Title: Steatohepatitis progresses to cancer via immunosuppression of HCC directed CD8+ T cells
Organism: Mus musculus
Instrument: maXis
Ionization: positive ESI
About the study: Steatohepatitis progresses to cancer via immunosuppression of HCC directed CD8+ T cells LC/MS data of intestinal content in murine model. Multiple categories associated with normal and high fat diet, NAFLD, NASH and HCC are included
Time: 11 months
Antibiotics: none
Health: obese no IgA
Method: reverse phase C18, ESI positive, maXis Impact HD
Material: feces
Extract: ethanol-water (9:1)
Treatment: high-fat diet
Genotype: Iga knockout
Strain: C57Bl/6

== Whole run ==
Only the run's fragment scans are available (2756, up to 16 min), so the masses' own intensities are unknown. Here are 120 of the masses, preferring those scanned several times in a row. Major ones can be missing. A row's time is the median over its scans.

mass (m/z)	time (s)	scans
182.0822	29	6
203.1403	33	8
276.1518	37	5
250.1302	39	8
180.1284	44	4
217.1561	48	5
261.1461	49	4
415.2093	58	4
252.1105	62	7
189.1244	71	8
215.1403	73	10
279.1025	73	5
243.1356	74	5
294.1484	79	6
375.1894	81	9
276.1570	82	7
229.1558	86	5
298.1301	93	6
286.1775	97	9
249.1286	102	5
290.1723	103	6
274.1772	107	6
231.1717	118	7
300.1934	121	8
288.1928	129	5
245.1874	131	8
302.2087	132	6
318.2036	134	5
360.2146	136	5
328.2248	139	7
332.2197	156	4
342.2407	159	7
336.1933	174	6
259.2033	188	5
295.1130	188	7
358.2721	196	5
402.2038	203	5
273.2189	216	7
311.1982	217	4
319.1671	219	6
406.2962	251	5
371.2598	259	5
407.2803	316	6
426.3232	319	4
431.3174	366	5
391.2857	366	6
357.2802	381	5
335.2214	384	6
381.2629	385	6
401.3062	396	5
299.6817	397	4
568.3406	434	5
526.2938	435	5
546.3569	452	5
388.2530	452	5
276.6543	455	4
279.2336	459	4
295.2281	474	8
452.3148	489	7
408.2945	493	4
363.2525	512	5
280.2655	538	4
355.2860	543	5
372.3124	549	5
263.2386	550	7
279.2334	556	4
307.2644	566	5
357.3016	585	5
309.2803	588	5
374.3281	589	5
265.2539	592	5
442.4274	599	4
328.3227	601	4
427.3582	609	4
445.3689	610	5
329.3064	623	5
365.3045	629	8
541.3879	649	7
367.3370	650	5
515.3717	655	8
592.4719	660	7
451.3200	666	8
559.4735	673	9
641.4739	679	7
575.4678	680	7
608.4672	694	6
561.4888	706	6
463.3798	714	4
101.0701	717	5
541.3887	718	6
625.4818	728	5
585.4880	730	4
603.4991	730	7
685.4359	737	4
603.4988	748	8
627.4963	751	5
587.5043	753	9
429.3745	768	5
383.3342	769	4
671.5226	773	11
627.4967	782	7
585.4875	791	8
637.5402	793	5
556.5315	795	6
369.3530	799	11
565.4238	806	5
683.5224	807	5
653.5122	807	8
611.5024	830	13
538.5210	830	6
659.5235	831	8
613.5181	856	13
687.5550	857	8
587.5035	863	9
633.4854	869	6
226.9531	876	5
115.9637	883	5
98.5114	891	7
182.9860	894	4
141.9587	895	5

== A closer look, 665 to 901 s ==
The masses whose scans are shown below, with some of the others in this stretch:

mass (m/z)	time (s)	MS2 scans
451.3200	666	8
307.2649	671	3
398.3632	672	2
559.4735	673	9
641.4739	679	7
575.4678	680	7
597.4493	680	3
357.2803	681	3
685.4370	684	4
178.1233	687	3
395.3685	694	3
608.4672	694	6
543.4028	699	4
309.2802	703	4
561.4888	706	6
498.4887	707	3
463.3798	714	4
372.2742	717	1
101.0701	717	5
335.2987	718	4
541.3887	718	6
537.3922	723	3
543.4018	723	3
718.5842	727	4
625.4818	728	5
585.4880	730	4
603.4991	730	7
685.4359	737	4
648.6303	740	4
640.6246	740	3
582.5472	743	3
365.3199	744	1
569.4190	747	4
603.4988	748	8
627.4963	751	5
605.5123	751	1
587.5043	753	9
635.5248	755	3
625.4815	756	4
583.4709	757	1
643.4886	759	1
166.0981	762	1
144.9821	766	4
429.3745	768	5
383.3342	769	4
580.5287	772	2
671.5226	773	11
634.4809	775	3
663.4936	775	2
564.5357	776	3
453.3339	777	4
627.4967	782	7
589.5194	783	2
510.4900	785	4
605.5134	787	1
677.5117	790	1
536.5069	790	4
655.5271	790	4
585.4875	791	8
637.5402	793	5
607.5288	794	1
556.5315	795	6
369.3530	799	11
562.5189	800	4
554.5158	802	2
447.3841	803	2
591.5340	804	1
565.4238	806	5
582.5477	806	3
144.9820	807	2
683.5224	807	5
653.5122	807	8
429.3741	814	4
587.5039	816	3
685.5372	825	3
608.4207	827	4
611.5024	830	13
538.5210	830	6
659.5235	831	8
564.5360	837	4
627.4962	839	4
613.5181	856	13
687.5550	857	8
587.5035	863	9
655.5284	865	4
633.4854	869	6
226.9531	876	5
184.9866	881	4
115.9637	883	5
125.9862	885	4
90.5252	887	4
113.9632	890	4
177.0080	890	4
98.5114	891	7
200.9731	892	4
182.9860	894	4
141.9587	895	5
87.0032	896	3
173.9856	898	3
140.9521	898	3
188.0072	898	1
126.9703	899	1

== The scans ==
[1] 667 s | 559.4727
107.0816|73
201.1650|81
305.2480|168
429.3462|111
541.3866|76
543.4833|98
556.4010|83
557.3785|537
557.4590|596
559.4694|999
Ion formula probably C36H63O4+.

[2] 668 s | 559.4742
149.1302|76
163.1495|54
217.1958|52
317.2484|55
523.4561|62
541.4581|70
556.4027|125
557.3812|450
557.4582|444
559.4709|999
Ion formula probably C36H63O4+.

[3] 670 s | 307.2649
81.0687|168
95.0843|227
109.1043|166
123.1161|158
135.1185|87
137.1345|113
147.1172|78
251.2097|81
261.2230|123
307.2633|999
Ion formula C20H35O2+; adduct and structure open. This scan alone may not settle the call.

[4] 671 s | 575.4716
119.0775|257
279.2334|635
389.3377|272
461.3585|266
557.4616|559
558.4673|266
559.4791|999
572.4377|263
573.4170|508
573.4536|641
Ion formula probably C36H63O5+. This scan alone may not settle the call.

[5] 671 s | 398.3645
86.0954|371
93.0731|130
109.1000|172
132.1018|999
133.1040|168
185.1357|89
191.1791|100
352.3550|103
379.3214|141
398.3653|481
[M+H]+ of C24H47NO3; a weak lead is 4-methyl-2-(octadecanoylamino)pentanoic acid, CCCCCCCCCCCCCCCCCC(=O)NC(CC(C)C)C(=O)O or something close to it. Likely class: Carboxylic acids and derivatives.
Assigned peaks: 86.0954 C5H12N+; 132.1018 C6H14NO2+; 191.1791 C14H23+; 398.3653 C24H48NO3+ precursor
Candidates for C24H47NO3 [M+H]+, with the chance of each: 4-methyl-2-(octadecanoylamino)pentanoic acid, CCCCCCCCCCCCCCCCCC(=O)NC(CC(C)C)C(=O)O, p=0.21; 2-(octadecanoylamino)hexanoic acid, CCCCCCCCCCCCCCCCCC(=O)NC(CCCC)C(=O)O, p=0.04; other, p=0.75

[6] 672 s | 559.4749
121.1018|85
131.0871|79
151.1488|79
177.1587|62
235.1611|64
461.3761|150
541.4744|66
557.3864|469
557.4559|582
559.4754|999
Ion formula probably C36H63O4+.

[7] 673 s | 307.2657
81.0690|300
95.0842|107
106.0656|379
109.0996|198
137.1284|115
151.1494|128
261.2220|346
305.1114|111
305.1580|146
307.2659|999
Neutral losses: C2H6O to 261.2220. Fragments with one fitting formula: 106.0656 C7H8N+.

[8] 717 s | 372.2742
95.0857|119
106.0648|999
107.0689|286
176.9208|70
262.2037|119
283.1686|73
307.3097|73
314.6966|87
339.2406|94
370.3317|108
Fragments with one fitting formula: 106.0648 C7H8N+, 95.0857 C7H11+.

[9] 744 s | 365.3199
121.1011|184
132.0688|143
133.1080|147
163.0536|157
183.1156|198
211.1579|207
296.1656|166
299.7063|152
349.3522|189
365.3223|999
Fragments with one fitting formula: 121.1011 C9H13+.

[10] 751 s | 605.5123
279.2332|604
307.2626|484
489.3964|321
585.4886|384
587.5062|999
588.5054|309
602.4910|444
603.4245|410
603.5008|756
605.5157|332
Ion formula probably C38H69O5+. This scan alone may not settle the call.

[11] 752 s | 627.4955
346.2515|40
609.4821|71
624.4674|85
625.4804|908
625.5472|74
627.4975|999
Ion formula probably C38H68NaO5+. This ion alone may not settle the call.

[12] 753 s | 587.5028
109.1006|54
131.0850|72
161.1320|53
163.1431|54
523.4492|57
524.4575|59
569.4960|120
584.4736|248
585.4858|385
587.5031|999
Ion formula probably C38H67O4+. This scan alone may not settle the call.

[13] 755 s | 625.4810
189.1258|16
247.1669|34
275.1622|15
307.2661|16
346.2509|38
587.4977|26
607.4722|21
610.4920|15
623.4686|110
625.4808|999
Ion formula probably C38H66NaO5+. This ion alone may not settle the call.

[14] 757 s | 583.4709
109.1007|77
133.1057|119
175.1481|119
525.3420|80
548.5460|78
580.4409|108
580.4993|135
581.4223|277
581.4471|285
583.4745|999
Fragments with one fitting formula: 109.1007 C8H13+.

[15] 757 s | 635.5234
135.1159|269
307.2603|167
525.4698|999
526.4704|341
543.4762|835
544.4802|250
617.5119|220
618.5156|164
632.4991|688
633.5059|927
Ion formula C39H71O6+; adduct and structure open. This scan alone may not settle the call.

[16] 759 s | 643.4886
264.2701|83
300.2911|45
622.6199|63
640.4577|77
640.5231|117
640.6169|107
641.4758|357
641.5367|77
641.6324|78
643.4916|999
Ion formula probably C38H68NaO6+. This scan alone may not settle the call.

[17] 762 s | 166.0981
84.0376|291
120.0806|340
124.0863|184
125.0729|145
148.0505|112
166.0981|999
Ion formula probably C8H12N3O+.

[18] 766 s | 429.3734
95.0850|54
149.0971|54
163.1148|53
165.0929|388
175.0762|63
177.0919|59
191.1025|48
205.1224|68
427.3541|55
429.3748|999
Ion formula C29H49O2+; adduct and structure open.

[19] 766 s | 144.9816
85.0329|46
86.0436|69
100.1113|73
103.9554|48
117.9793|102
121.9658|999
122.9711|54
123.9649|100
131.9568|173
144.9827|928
Likely inorganic or metal-containing ion.

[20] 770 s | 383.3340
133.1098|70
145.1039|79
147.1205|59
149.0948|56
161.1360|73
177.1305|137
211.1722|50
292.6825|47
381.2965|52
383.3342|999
No confident match or formula.

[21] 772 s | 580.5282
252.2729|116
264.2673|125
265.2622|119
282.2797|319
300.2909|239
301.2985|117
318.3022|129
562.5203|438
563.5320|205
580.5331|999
C36H70NO4+; most likely C36H69NO4 as [M+H]+. No structure assigned. This scan alone may not settle the call.
Assigned peaks: 264.2673 C18H34N+; 282.2797 C18H36NO+; 300.2909 C18H38NO2+; 318.3022 C18H40NO3+; 562.5203 C36H68NO3+; 580.5331 C36H70NO4+ precursor

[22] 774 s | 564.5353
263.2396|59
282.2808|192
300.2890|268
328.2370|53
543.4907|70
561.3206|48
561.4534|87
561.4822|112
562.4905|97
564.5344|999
Ion formula probably C36H70NO3+.

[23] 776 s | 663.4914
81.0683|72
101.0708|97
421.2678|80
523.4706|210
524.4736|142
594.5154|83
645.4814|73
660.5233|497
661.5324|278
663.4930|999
Ion formula probably C36H68N2NaO7+. This ion alone may not settle the call.

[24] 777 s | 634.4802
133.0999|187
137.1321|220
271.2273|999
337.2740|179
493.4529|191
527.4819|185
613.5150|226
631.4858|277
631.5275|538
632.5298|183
A weak lead: PA O-31:2, C34H65O7P, [M+NH4]+.

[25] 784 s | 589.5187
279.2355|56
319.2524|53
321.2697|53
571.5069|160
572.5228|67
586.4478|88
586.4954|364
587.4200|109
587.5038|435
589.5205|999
Ion formula probably C38H69O4+. This scan alone may not settle the call.

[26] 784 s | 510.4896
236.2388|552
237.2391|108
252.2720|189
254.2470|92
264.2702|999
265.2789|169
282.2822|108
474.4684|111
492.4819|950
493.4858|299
Ion formula C32H64NO3+; adduct and structure open. This scan alone may not settle the call.

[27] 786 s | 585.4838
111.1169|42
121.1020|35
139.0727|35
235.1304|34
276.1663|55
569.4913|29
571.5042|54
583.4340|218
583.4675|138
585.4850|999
Ion formula probably C36H66NaO4+. This ion alone may not settle the call.

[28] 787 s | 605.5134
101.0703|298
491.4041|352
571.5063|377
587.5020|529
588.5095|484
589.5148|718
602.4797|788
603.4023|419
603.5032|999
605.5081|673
Neutral losses: H2O to 587.5020. Fragments with one fitting formula: 101.0703 C4H9N2O+.

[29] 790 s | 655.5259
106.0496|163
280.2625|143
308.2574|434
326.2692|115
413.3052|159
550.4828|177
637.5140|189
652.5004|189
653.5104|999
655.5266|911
C37H71N2O7+; most likely C37H70N2O7 as [M+H]+. No structure assigned.

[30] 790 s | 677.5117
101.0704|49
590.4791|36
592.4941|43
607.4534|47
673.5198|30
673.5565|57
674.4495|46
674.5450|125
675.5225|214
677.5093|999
Comes out with scan 29, and together they fit one molecule, C37H70N2O7, as [M+H]+ there and [M+Na]+ here. The ion is then C37H70N2NaO7+.

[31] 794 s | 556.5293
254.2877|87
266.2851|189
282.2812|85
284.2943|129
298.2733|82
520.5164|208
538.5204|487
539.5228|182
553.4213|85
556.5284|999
A weak lead: Cer 34:0;O3, C34H69NO4, [M+H]+.

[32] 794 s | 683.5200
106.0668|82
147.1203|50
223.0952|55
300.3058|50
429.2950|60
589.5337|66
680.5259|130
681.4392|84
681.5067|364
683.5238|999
Unassigned.

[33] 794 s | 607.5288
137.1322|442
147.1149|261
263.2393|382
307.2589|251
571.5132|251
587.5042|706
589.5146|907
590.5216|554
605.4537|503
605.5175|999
Ion formula probably C38H71O5+. This scan alone may not settle the call.

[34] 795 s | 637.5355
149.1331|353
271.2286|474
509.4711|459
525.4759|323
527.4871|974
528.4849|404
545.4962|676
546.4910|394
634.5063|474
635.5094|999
Fragments with one fitting formula: 149.1331 C11H17+.

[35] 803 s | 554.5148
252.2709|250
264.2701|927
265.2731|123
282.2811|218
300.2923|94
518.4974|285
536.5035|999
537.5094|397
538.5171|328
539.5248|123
A weak lead: Cer 34:1;O3, C34H67NO4, [M+H]+. This scan alone may not settle the call.
Assigned peaks: 264.2701 C18H34N+; 536.5035 C34H66NO3+

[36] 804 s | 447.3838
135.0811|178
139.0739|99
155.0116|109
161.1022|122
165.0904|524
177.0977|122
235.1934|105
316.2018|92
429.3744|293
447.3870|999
Ranked ion formulas (unconfirmed): C29H51O3+ 0.76. Assuming C29H51O3+: fragments: 429.3744 C29H49O2+, 165.0904 C10H13O2+, 135.0811 C9H11O+.

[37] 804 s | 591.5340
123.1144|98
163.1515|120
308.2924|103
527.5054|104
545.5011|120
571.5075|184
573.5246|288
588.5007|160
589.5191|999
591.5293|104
Ion formula probably C38H71O4+. This scan alone may not settle the call.

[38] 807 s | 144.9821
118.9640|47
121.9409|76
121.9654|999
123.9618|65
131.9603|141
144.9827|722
Likely inorganic or metal-containing ion.

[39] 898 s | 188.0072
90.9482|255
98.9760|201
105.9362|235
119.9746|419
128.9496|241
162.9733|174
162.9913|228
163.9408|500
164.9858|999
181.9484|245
No confident match or formula.

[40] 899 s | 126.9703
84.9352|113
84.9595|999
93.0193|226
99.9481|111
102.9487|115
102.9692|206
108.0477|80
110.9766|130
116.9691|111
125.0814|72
Neutral losses: C2H2O to 84.9595.

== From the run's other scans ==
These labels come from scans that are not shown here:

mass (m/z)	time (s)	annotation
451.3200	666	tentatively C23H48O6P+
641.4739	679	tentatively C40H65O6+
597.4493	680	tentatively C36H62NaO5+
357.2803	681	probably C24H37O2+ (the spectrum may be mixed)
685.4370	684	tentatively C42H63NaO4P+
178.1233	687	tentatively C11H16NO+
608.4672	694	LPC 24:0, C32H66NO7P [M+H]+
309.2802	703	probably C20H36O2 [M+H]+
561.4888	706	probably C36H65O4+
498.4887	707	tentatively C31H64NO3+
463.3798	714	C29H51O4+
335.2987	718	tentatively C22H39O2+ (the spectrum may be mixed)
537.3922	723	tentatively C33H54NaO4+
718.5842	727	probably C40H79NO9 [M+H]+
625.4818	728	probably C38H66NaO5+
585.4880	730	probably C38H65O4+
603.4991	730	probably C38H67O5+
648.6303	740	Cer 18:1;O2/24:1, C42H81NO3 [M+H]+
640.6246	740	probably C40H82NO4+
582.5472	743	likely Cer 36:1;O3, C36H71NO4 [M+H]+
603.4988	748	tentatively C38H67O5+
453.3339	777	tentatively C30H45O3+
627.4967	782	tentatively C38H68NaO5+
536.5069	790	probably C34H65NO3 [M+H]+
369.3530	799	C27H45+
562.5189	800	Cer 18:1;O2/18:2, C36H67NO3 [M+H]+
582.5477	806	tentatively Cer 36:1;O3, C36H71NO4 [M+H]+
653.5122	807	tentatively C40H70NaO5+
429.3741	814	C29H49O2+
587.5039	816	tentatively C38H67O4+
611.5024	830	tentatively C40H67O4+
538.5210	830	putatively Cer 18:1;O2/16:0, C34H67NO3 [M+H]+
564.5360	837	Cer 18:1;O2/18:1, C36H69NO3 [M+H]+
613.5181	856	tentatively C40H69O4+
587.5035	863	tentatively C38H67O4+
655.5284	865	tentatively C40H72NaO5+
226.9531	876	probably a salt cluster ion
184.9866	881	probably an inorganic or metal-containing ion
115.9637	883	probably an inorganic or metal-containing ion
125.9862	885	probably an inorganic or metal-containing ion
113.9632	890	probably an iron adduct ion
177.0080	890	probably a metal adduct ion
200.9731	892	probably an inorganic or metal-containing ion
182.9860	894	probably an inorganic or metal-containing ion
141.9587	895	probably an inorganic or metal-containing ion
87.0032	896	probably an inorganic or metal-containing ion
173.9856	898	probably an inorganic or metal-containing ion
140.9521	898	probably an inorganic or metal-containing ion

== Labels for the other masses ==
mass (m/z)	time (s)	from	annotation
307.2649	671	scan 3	probably C20H35O2+
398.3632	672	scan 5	tentatively 4-methyl-2-(octadecanoylamino)pentanoic acid or an isomer, C24H47NO3 [M+H]+
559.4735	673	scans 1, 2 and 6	tentatively C36H63O4+
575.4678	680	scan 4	tentatively C36H63O5+
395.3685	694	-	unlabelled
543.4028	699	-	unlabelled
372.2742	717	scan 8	unlabelled
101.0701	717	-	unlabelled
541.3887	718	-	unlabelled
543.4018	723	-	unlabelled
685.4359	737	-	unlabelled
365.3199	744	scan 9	unlabelled
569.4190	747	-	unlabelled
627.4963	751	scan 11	tentatively C38H68NaO5+
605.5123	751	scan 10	tentatively C38H69O5+
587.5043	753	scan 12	tentatively C38H67O4+
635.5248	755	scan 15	probably C39H71O6+
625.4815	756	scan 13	tentatively C38H66NaO5+
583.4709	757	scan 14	unlabelled
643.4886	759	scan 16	tentatively C38H68NaO6+
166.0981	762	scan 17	tentatively C8H12N3O+
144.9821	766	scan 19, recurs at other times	probably an inorganic or metal-containing ion (perhaps background, or a peak's tail)
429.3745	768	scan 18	probably C29H49O2+
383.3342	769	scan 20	unlabelled
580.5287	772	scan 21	probably C36H69NO4 [M+H]+
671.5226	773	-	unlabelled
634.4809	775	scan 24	tentatively PA O-31:2, C34H65O7P [M+NH4]+
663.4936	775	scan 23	tentatively C36H68N2NaO7+
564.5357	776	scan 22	tentatively C36H70NO3+
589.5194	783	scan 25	tentatively C38H69O4+
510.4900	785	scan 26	probably C32H64NO3+
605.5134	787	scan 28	unlabelled
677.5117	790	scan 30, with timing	probably [M+Na]+ of the molecule that gives 655.5271 (C37H70N2O7)
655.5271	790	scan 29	probably C37H70N2O7 [M+H]+
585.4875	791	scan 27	tentatively C36H66NaO4+
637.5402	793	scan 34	unlabelled
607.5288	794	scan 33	tentatively C38H71O5+
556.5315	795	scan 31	tentatively Cer 34:0;O3, C34H69NO4 [M+H]+
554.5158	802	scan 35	tentatively Cer 34:1;O3, C34H67NO4 [M+H]+
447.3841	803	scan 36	unlabelled
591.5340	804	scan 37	tentatively C38H71O4+
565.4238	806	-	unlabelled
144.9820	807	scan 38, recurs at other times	probably an inorganic or metal-containing ion (perhaps background, or a peak's tail)
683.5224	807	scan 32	unlabelled
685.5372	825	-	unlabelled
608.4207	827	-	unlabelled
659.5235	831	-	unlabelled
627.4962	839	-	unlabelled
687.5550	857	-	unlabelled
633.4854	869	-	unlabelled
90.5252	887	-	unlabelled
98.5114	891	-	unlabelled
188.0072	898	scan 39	unlabelled
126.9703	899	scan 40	unlabelled

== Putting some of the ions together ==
- At 790 s, 2 masses probably come from one molecule, C37H70N2O7: 655.5271 [M+H]+ and 677.5117 [M+Na]+.